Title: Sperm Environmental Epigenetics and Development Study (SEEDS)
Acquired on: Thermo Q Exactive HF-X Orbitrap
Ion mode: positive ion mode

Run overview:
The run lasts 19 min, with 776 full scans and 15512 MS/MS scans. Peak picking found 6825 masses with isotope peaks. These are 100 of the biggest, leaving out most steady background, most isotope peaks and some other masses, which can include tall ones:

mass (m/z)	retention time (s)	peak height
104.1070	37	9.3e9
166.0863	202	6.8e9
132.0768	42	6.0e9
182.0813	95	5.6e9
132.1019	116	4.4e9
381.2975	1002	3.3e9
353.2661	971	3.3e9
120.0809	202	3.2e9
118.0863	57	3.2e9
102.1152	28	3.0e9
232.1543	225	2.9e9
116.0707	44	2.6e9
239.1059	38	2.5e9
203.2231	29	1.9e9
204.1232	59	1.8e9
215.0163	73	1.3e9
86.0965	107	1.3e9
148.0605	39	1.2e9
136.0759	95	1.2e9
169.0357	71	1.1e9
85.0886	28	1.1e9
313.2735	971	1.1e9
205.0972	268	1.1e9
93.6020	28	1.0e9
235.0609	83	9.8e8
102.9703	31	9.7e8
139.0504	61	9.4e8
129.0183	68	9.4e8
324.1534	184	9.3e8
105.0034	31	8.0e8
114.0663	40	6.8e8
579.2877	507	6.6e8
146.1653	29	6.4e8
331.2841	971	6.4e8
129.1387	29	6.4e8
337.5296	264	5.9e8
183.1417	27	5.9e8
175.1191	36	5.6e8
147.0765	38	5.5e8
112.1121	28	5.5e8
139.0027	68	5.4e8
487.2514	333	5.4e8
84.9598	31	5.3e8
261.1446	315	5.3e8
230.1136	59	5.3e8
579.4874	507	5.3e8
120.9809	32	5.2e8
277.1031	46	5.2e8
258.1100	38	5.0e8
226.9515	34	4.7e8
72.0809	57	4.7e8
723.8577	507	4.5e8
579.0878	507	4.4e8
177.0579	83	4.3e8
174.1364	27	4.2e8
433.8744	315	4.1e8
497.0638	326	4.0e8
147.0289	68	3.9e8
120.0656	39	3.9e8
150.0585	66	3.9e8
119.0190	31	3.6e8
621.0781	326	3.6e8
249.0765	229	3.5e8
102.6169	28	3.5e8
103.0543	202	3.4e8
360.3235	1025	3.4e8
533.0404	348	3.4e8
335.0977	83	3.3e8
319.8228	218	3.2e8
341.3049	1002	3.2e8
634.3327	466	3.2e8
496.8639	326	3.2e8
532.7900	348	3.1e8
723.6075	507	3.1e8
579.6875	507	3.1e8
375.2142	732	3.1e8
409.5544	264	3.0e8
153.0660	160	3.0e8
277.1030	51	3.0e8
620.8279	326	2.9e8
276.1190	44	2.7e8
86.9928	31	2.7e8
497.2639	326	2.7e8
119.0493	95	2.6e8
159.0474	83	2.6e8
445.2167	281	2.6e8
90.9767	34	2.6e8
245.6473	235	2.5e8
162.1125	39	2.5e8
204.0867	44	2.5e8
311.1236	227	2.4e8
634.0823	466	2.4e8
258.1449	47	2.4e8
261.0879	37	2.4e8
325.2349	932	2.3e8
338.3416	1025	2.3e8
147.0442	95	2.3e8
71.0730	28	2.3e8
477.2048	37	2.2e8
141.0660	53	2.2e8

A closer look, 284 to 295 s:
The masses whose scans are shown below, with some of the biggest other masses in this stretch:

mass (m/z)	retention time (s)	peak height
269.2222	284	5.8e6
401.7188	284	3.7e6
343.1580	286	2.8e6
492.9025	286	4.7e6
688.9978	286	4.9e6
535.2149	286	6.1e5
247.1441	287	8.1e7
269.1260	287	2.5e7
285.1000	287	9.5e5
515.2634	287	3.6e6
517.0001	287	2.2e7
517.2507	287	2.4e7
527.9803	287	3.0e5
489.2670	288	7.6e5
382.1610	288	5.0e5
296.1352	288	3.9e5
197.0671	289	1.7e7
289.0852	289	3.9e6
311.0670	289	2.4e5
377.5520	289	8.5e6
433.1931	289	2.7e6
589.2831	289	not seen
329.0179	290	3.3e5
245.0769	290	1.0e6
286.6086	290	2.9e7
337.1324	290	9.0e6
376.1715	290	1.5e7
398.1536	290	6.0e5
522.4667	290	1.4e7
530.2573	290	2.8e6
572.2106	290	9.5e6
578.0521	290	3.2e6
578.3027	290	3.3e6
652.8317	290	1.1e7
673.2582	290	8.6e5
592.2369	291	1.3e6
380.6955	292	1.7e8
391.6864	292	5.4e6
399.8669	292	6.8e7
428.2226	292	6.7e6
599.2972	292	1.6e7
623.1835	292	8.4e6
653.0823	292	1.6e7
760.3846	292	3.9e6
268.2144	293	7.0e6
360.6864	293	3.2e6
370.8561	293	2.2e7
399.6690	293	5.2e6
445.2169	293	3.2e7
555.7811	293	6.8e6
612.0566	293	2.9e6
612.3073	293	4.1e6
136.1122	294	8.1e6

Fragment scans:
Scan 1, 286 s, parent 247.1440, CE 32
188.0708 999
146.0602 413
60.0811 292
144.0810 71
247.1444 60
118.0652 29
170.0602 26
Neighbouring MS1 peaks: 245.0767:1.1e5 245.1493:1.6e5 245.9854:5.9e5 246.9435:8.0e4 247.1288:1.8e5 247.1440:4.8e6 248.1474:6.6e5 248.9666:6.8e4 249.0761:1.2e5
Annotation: C14H18N2O2, seen as [M+H]+. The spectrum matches Hypaphorine, C[N+](C)(C)C(Cc1c[nH]c2ccccc12)C(=O)[O-] (MSI level 2). Belongs to Organic acids and derivatives > Carboxylic acids and derivatives.
Peaks: 60.0811 C3H10N+ protonated trimethylamine; 118.0652 C8H8N+ from *c1c[nH]c2ccccc12; 144.0810 C10H10N+ loss of C4H9NO2; 146.0602 C9H8NO+ loss of C5H11NO; 170.0602 C11H8NO+; 188.0708 C11H10NO2+ loss of C3H9N; 247.1444 precursor

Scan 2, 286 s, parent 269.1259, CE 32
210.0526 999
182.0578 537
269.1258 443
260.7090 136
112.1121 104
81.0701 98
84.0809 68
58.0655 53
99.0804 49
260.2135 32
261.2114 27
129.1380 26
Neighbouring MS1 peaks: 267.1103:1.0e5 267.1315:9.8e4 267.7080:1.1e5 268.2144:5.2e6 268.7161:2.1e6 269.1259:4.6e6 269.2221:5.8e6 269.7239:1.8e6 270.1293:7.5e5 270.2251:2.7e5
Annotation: Elutes with scan 1, and the two masses fit one molecule, C14H18N2O2, as [M+H]+ there and [M+Na]+ here. [M+Na]+ of C14H18N2O2; probably Hypaphorine, C[N+](C)(C)C(Cc1c[nH]c2ccccc12)C(=O)O or a near isomer. (p = 0.76) The spectrum may be mixed.
Peaks: 58.0655 C3H8N+; 81.0701 C6H9+ loss of C8H9N2NaO2; 84.0809 C5H10N+ loss of C9H8NNaO2; 99.0804 C6H11O+ loss of C8H7N2NaO; 112.1121 C7H14N+ loss of C7H4NNaO2; 182.0578 C10H9NNaO+ loss of C4H9NO; 210.0526 C11H9NNaO2+ loss of C3H9N; 269.1258 precursor
Structure candidates, most likely first: Hypaphorine, C[N+](C)(C)C(Cc1c[nH]c2ccccc12)C(=O)O as [M+Na]+ (41%); 3-(1H-indol-3-yl)-2-(propylamino)propanoic acid, CCCNC(Cc1c[nH]c2ccccc12)C(=O)O as [M+Na]+ (22%); 3-(1H-indol-3-yl)-2-(propan-2-ylamino)propanoic acid, CC(C)NC(Cc1c[nH]c2ccccc12)C(=O)O as [M+Na]+ (5%); not listed (32%)

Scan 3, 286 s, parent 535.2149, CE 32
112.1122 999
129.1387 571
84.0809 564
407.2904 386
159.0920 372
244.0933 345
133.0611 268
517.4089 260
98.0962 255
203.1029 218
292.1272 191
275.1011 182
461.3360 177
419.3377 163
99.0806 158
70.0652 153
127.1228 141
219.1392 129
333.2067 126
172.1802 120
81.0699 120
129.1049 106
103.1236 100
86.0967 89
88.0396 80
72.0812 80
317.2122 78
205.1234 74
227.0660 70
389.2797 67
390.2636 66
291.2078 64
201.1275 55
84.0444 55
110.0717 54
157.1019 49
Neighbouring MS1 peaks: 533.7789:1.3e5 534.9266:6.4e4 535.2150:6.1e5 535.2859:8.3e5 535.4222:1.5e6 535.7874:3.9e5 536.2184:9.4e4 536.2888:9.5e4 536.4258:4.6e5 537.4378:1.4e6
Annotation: Candidate ion formulas, none certain: C23H31N6O9+, score 0.10. By mass alone: 159.0920 C10H11N2+, 129.1387 C7H17N2+, 127.1228 C7H15N2+, 112.1122 C7H14N+, 110.0717 C5H8N3+, 99.0806 C6H11O+, 98.0962 C6H12N+, 88.0396 C3H6NO2+, 86.0967 C5H12N+, 84.0809 C5H10N+, 84.0444 C4H6NO+, 81.0699 C6H9+, 72.0812 C4H10N+, 70.0652 C4H8N+. The spectrum may be mixed.

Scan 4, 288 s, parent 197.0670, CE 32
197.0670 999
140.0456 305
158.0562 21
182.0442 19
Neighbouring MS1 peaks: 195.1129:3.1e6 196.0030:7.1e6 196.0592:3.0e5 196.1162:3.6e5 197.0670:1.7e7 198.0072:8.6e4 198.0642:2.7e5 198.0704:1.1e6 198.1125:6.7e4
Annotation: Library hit: 1,7-dimethyluric acid; C7H8N4O3; [M+H]+; Cn1c(=O)[nH]c2[nH]c(=O)n(C)c2c1=O. (Imidazopyrimidines).
Peaks: 140.0456 C5H6N3O2+ loss of C2H3NO; 158.0562 C5H8N3O3+ loss of C2HN; 197.0670 precursor

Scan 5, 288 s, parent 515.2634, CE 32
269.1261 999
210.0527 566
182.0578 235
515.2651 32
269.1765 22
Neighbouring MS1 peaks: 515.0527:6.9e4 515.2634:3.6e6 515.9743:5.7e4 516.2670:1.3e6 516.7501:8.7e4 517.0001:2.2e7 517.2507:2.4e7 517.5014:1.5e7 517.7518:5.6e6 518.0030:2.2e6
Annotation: Comes out with scan 1, and together they fit one molecule, C14H18N2O2, as [M+H]+ there and [2M+Na]+ here. So this ion is probably C28H36N4NaO4+.
Peaks: 182.0578 C10H9NNaO+; 210.0527 C11H9NNaO2+; 269.1261 C14H18N2NaO2+; 515.2651 precursor

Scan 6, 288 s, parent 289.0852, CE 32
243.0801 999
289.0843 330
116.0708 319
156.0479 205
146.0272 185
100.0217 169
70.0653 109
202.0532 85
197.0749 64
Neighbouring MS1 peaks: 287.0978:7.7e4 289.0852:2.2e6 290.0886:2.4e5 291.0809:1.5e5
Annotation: Likely formula C11H16N2O5S ([M+H]+, ion C11H17N2O5S+). (p = 0.99). Likely class: Carboxylic acids and derivatives.
Peaks: 70.0653 C4H8N+; 100.0217 C4H6NS+ loss of C7H11NO5; 116.0708 C5H10NO2+ loss of C6H7NO3S; 146.0272 C5H8NO2S+ loss of C6H9NO3; 156.0479 C7H10NOS+ loss of C4H7NO4; 197.0749 C9H13N2OS+ loss of C2H4O4; 202.0532 C8H12NO3S+ loss of C3H5NO2; 243.0801 C10H15N2O3S+ loss of CH2O2; 289.0843 precursor
Structure candidates for C11H16N2O5S [M+H]+, most likely first: CC1(C(=O)O)NC(C(=O)N2CCCC2C(=O)O)CS1 (in silico) (6%); O=C(O)C1CSCC(C(=O)N2CCCC2C(=O)O)N1 (in silico) (5%); not listed (89%)

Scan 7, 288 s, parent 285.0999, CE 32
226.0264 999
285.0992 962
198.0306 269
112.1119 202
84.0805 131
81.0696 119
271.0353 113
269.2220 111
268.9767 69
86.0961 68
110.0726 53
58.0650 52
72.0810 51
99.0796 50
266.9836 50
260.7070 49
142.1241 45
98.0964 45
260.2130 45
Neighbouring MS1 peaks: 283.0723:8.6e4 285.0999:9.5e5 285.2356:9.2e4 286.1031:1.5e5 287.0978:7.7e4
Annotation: Elutes with scan 1, and together they fit one molecule, C14H18N2O2, as [M+H]+ there and [M+K]+ here. So this ion is probably C14H18KN2O2+.
Peaks: 58.0650 C3H8N+; 72.0810 C4H10N+; 81.0696 C6H9+; 84.0805 C5H10N+; 86.0961 C5H12N+ loss of C9H6KNO2; 98.0964 C6H12N+ loss of C8H6KNO2; 99.0796 C6H11O+ loss of C8H7KN2O; 112.1119 C7H14N+ loss of C7H4KNO2; 226.0264 C11H9KNO2+ loss of C3H9N; 285.0992 precursor

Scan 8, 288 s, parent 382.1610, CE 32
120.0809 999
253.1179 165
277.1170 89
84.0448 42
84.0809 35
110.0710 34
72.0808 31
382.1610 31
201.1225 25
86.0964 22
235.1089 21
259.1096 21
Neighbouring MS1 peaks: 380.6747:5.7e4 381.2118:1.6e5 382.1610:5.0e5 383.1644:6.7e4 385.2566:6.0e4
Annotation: Likely formula C17H23N3O7 ([M+H]+, ion C17H24N3O7+). (p = 1.00). Likely class: Carboxylic acids and derivatives.
Peaks: 84.0448 C4H6NO+; 120.0809 C8H10N+; 253.1179 C12H17N2O4+ loss of C5H7NO3; 382.1610 precursor
Structure candidates for C17H23N3O7 [M+H]+, most likely first: NC(CCC(=O)NC(Cc1ccccc1)C(=O)NC(CO)C(=O)O)C(=O)O (in silico) (22%); not listed (78%)

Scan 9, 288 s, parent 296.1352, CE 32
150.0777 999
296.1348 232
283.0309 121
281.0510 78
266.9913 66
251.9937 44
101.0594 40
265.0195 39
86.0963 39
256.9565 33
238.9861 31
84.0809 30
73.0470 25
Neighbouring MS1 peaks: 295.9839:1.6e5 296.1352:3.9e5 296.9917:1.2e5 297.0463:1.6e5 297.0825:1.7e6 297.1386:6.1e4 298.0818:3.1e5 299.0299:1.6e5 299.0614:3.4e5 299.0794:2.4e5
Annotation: Candidate ion formulas, none certain: C12H18N5O4+, score 0.47. Precursor loses C6H10O4 to 150.0777. By mass alone: 150.0777 C6H8N5+.

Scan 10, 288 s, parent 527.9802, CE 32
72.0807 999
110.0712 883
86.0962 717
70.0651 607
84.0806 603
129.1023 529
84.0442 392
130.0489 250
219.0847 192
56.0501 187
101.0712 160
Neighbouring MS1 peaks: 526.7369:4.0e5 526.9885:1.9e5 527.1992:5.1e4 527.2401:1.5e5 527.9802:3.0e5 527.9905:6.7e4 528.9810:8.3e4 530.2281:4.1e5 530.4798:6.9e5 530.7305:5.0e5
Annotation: By mass alone: 129.1023 C6H13N2O+, 110.0712 C5H8N3+, 101.0712 C4H9N2O+, 86.0962 C5H12N+, 84.0806 C5H10N+, 84.0442 C4H6NO+, 72.0807 C4H10N+, 70.0651 C4H8N+.

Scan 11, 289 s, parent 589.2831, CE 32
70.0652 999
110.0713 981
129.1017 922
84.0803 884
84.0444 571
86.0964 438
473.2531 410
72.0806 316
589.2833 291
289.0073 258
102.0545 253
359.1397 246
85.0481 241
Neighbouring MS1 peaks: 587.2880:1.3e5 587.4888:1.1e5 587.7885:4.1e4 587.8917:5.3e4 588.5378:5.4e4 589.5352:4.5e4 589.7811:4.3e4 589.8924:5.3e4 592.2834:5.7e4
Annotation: Likely formula C24H40N6O11 ([M+H]+, ion C24H41N6O11+). (p = 0.89). Likely class: Carboxylic acids and derivatives. A better scan would help confirm this.
Peaks: 70.0652 C4H8N+; 72.0806 C4H10N+; 84.0444 C4H6NO+; 84.0803 C5H10N+; 86.0964 C5H12N+; 102.0545 C4H8NO2+; 110.0713 C5H8N3+; 129.1017 C6H13N2O+; 589.2833 precursor

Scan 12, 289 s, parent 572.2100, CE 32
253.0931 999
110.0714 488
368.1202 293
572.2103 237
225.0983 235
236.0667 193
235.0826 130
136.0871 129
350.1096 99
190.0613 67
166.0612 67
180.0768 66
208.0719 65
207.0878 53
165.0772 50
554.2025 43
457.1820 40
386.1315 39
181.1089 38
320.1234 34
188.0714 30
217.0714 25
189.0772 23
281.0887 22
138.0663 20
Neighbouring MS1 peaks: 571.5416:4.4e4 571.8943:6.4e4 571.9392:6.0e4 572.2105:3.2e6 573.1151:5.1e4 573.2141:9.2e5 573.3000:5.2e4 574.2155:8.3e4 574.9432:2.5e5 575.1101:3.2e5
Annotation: Likely formula C25H29N7O9 ([M+H]+, ion C25H30N7O9+). (p = 1.00). Likely class: Polypeptides.
Peaks: 110.0714 C5H8N3+; 136.0871 C7H10N3+; 165.0772 C7H9N4O+; 166.0612 C7H8N3O2+; 180.0768 C8H10N3O2+; 190.0613 C9H8N3O2+; 207.0878 C9H11N4O2+; 208.0719 C9H10N3O3+; 225.0983 C9H13N4O3+; 235.0826 C10H11N4O3+; 236.0667 C10H10N3O4+; 253.0931 C10H13N4O4+; 350.1096 C14H16N5O6+; 368.1202 C14H18N5O7+; 457.1820 C21H25N6O6+ loss of C4H5NO3; 572.2103 precursor
Structure candidates for C25H29N7O9 [M+H]+, most likely first: NC(CC(=O)O)C(=O)NC(Cc1cnc[nH]1)C(=O)NC(CC(=O)O)C(=O)NC(Cc1c[nH]c2ccccc12)C(=O)O (in silico) (22%); not listed (78%)

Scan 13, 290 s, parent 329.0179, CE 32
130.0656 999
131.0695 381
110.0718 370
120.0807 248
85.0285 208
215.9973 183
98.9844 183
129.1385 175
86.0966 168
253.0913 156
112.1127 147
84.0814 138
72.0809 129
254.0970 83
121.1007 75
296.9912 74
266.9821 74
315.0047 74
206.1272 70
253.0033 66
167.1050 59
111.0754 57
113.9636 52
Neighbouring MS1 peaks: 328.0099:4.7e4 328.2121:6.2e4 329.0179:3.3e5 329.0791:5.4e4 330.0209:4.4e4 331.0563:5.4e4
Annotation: By mass alone: 120.0807 C8H10N+, 112.1127 C7H14N+, 110.0718 C5H8N3+, 86.0966 C5H12N+, 85.0285 C4H5O2+, 84.0814 C5H10N+, 72.0809 C4H10N+.

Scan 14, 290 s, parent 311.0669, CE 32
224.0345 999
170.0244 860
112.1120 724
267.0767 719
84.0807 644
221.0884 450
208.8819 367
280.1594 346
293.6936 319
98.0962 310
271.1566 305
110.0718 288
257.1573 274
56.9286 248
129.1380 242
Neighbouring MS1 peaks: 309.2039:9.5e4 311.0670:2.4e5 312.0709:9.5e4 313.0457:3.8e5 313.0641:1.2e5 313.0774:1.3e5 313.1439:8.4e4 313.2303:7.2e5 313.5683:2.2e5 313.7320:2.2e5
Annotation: Comes out with scan 6, and the two masses fit one molecule, C11H16N2O5S, as [M+H]+ there and [M+Na]+ here. From this scan alone: Precursor loses CO2 to 267.0767. By mass alone: 110.0718 C5H8N3+, 98.0962 C6H12N+, 84.0807 C5H10N+.

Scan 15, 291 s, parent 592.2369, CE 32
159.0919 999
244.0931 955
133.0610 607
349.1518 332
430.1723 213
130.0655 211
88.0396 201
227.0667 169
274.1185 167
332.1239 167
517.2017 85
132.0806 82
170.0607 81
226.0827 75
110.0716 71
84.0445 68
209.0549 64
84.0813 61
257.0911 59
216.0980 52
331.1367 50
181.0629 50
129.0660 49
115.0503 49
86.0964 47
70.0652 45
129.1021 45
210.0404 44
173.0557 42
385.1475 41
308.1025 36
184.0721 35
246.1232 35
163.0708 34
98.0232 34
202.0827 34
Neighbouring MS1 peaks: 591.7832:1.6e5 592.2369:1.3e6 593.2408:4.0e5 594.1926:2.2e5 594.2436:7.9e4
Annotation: Likely formula C25H33N7O10 ([M+H]+, ion C25H34N7O10+). (p = 0.98). Likely class: Polypeptides.
Peaks: 70.0652 C4H8N+; 84.0445 C4H6NO+; 84.0813 C5H10N+; 86.0964 C5H12N+; 88.0396 C3H6NO2+; 110.0716 C5H8N3+; 115.0503 C4H7N2O2+; 129.0660 C5H9N2O2+; 129.1021 C6H13N2O+; 130.0655 C9H8N+; 132.0806 C9H10N+; 133.0610 C4H9N2O3+; 159.0919 C10H11N2+; 170.0607 C11H8NO+; 173.0557 C6H9N2O4+; 216.0980 C8H14N3O4+; 226.0827 C9H12N3O4+; 227.0667 C9H11N2O5+; 244.0931 C9H14N3O5+; 274.1185 C14H16N3O3+; 331.1367 C11H19N6O6+; 332.1239 C16H18N3O5+; 349.1518 C16H21N4O5+; 385.1475 C14H21N6O7+
Structure candidates for C25H33N7O10 [M+H]+, most likely first: NC(=O)CCC(NC(=O)C(N)CC(=O)O)C(=O)NC(Cc1c[nH]c2ccccc12)C(=O)NC(CO)C(=O)NCC(=O)O (in silico) (14%); not listed (86%)

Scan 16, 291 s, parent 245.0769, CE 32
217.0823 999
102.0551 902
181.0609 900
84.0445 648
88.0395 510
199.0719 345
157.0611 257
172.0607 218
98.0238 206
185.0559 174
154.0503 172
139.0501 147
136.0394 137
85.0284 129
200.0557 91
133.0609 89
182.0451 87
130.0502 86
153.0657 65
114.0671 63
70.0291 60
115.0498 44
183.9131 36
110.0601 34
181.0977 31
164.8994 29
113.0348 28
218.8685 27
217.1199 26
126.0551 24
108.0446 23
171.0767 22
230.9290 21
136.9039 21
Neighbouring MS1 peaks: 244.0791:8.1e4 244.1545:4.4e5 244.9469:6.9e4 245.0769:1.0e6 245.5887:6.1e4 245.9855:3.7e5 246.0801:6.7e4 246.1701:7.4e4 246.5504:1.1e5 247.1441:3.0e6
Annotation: Ion formula C9H13N2O6+; adduct and structure open. (p = 1.00). Likely class: Carboxylic acids and derivatives.
Peaks: 70.0291 C3H4NO+ loss of C6H9NO5; 84.0445 C4H6NO+ loss of C5H7NO5; 85.0284 C4H5O2+ loss of C5H8N2O4; 88.0395 C3H6NO2+ loss of C6H7NO4; 98.0238 C4H4NO2+ loss of C5H9NO4; 102.0551 C4H8NO2+ loss of C5H5NO4; 115.0498 C4H7N2O2+ loss of C5H6O4; 130.0502 C5H8NO3+ loss of C4H5NO3; 133.0609 C4H9N2O3+ loss of C5H4O3; 136.0394 C7H6NO2+ loss of C2H7NO4; 139.0501 C6H7N2O2+ loss of C3H6O4; 153.0657 C7H9N2O2+ loss of C2H4O4; 154.0503 C7H8NO3+ loss of C2H5NO3; 157.0611 C6H9N2O3+ loss of C3H4O3; 172.0607 C7H10NO4+ loss of C2H3NO2; 181.0609 C8H9N2O3+ loss of CH2O2 + H2O; 182.0451 C8H8NO4+ loss of CH5NO2; 185.0559 C7H9N2O4+ loss of C2H4O2; 199.0719 C8H11N2O4+ loss of CH2O2; 200.0557 C8H10NO5+ loss of CH3NO; 217.0823 C8H13N2O5+ loss of CO

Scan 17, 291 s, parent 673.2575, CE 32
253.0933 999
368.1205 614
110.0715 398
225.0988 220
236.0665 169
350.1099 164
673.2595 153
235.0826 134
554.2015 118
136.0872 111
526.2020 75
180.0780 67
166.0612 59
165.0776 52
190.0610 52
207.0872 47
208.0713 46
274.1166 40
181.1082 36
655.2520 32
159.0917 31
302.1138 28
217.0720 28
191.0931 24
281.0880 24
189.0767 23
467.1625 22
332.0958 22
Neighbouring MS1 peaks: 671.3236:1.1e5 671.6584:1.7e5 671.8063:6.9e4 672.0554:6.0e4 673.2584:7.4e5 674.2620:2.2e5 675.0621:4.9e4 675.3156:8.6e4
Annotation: Likely formula C29H36N8O11 ([M+H]+, ion C29H37N8O11+). (p = 0.99).
Peaks: 110.0715 C5H8N3+; 136.0872 C7H10N3+; 165.0776 C7H9N4O+; 166.0612 C7H8N3O2+; 190.0610 C9H8N3O2+; 208.0713 C9H10N3O3+; 225.0988 C9H13N4O3+; 235.0826 C10H11N4O3+; 236.0665 C10H10N3O4+; 253.0933 C10H13N4O4+; 350.1099 C14H16N5O6+; 368.1205 C14H18N5O7+; 673.2595 precursor
Structure candidates for C29H36N8O11 [M+H]+, most likely first: CC(O)C(NC(=O)C(Cc1c[nH]c2ccccc12)NC(=O)C(CC(=O)O)NC(=O)C(Cc1cnc[nH]1)NC(=O)C(N)CC(=O)O)C(=O)O (in silico) (19%); not listed (81%)

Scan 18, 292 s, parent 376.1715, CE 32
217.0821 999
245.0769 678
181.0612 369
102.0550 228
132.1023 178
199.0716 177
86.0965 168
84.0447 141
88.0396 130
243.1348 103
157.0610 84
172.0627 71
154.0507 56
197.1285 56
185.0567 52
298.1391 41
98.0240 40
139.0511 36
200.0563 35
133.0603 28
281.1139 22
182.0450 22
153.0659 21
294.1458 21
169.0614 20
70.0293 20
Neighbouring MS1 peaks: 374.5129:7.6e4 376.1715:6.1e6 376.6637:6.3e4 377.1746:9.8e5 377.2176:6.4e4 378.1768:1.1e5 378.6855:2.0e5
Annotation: Likely formula C15H25N3O8 ([M+H]+, ion C15H26N3O8+). (p = 0.99). Likely class: Polypeptides.
Peaks: 84.0447 C4H6NO+; 86.0965 C5H12N+; 88.0396 C3H6NO2+; 98.0240 C4H4NO2+; 102.0550 C4H8NO2+; 132.1023 C6H14NO2+; 154.0507 C7H8NO3+; 157.0610 C6H9N2O3+; 181.0612 C8H9N2O3+ loss of C7H17NO5; 185.0567 C7H9N2O4+ loss of C8H17NO4; 197.1285 C10H17N2O2+ loss of C5H9NO6; 199.0716 C8H11N2O4+ loss of C7H15NO4; 217.0821 C8H13N2O5+ loss of C7H13NO3; 243.1348 C11H19N2O4+ loss of C4H7NO4; 245.0769 C9H13N2O6+ loss of C6H13NO2; 298.1391 C13H20N3O5+ loss of C2H6O3
Structure candidates for C15H25N3O8 [M+H]+, most likely first: Asp-Glu-Leu, CC(C)CC(NC(=O)C(CCC(=O)O)NC(=O)C(N)CC(=O)O)C(=O)O (10%); Asp-Glu-Ile, CCC(C)C(NC(=O)C(CCC(=O)O)NC(=O)C(N)CC(=O)O)C(=O)O (7%); Glu-Asp-Ile, CCC(C)C(NC(=O)C(CC(=O)O)NC(=O)C(N)CCC(=O)O)C(=O)O (4%); not listed (79%)

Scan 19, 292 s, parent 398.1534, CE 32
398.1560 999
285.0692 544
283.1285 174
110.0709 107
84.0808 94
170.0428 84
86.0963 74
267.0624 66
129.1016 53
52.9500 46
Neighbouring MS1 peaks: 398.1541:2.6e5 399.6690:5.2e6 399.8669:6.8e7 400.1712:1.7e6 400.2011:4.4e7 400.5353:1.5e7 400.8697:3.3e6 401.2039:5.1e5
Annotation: Elutes with scan 18, and the two masses fit one molecule, C15H25N3O8, as [M+H]+ there and [M+Na]+ here. That would make the ion C15H25N3NaO8+.
Peaks: 84.0808 C5H10N+; 86.0963 C5H12N+; 110.0709 C5H8N3+; 129.1016 C6H13N2O+; 170.0428 C5H9NNaO4+; 283.1285 C13H19N2O5+ loss of C2H6NNaO3; 285.0692 C9H14N2NaO7+ loss of C6H11NO; 398.1560 precursor

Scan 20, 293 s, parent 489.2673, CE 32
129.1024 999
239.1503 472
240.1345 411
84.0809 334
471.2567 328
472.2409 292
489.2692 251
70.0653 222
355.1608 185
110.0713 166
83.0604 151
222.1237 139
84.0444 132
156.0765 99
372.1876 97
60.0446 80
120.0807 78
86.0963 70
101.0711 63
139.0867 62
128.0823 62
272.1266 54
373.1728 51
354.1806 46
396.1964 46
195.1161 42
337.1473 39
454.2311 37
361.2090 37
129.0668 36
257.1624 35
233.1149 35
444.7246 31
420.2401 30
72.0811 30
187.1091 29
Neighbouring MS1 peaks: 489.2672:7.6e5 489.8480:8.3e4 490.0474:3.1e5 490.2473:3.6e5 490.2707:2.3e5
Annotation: Likely formula C20H36N6O8 ([M+H]+, ion C20H37N6O8+). (p = 0.99).
Peaks: 60.0446 C2H6NO+; 70.0653 C4H8N+; 83.0604 C4H7N2+; 84.0444 C4H6NO+; 84.0809 C5H10N+; 86.0963 C5H12N+; 101.0711 C4H9N2O+; 110.0713 C5H8N3+; 120.0807 C8H10N+; 128.0823 C5H10N3O+; 129.1024 C6H13N2O+; 139.0867 C7H11N2O+; 156.0765 C6H10N3O2+; 195.1161 C15H15+; 222.1237 C11H16N3O2+; 239.1503 C11H19N4O2+; 240.1345 C11H18N3O3+; 355.1608 C15H23N4O6+ loss of C5H14N2O2; 372.1876 C15H26N5O6+ loss of C5H11NO2; 373.1728 C15H25N4O7+ loss of C5H12N2O; 471.2567 C20H35N6O7+ loss of H2O; 472.2409 C20H34N5O8+ loss of NH3; 489.2692 precursor
Structure candidates for C20H36N6O8 [M+H]+, most likely first: CC(C)C(NC(=O)C(CC(=O)O)NC(=O)C(CCCCN)NC(=O)C(N)CCC(N)=O)C(=O)O (in silico) (18%); not listed (82%)

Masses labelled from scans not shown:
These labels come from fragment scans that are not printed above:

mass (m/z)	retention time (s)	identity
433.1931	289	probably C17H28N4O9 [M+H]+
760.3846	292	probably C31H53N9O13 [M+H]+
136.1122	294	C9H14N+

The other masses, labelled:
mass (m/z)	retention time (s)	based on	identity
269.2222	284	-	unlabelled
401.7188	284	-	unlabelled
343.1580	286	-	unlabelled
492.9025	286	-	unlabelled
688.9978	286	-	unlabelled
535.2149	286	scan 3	unlabelled
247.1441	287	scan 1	putatively Hypaphorine, C14H18N2O2 [M+H]+
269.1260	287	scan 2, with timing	probably [M+Na]+ of the molecule that gives 247.1441 (putatively Hypaphorine)
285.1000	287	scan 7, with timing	probably [M+K]+ of the molecule that gives 247.1441 (putatively Hypaphorine)
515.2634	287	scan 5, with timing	probably [2M+Na]+ of the molecule that gives 247.1441 (putatively Hypaphorine)
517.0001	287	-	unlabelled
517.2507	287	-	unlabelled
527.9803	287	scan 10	unlabelled
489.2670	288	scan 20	probably C20H36N6O8 [M+H]+
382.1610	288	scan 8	probably C17H23N3O7 [M+H]+
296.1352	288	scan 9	unlabelled
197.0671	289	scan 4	putatively 1,7-dimethyluric acid, C7H8N4O3 [M+H]+
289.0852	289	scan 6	probably C11H16N2O5S [M+H]+
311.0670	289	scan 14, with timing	probably [M+Na]+ of the molecule that gives 289.0852 (C11H16N2O5S)
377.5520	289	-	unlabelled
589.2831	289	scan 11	probably C24H40N6O11 [M+H]+ (not in the survey scan, so doubtful)
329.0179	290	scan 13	unlabelled
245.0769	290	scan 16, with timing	C9H13N2O6+, probably an in-source fragment of the molecule that gives 376.1715 (C15H25N3O8)
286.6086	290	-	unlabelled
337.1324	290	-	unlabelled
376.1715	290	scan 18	probably C15H25N3O8 [M+H]+
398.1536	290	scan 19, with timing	probably [M+Na]+ of the molecule that gives 376.1715 (C15H25N3O8)
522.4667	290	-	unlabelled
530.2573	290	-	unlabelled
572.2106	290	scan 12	probably C25H29N7O9 [M+H]+
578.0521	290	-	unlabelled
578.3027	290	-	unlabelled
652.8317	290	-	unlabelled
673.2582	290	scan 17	probably C29H36N8O11 [M+H]+
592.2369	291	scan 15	probably C25H33N7O10 [M+H]+
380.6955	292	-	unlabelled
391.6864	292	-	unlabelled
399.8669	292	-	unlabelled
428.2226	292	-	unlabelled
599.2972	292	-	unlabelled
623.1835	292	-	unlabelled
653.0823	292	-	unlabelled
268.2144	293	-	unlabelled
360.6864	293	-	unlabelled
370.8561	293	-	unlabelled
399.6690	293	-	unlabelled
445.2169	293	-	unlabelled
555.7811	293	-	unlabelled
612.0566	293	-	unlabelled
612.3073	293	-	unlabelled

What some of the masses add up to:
- At 287 s, 4 masses probably come from one molecule, putatively Hypaphorine (C14H18N2O2): 247.1441 [M+H]+, 269.1260 [M+Na]+, 285.1000 [M+K]+ and 515.2634 [2M+Na]+.
- At 289 s, 2 masses probably come from one molecule, C11H16N2O5S: 289.0852 [M+H]+ and 311.0670 [M+Na]+.
- At 290 s, 3 masses probably come from one molecule, C15H25N3O8: 376.1715 [M+H]+, 398.1536 [M+Na]+ and 245.0769 fragment.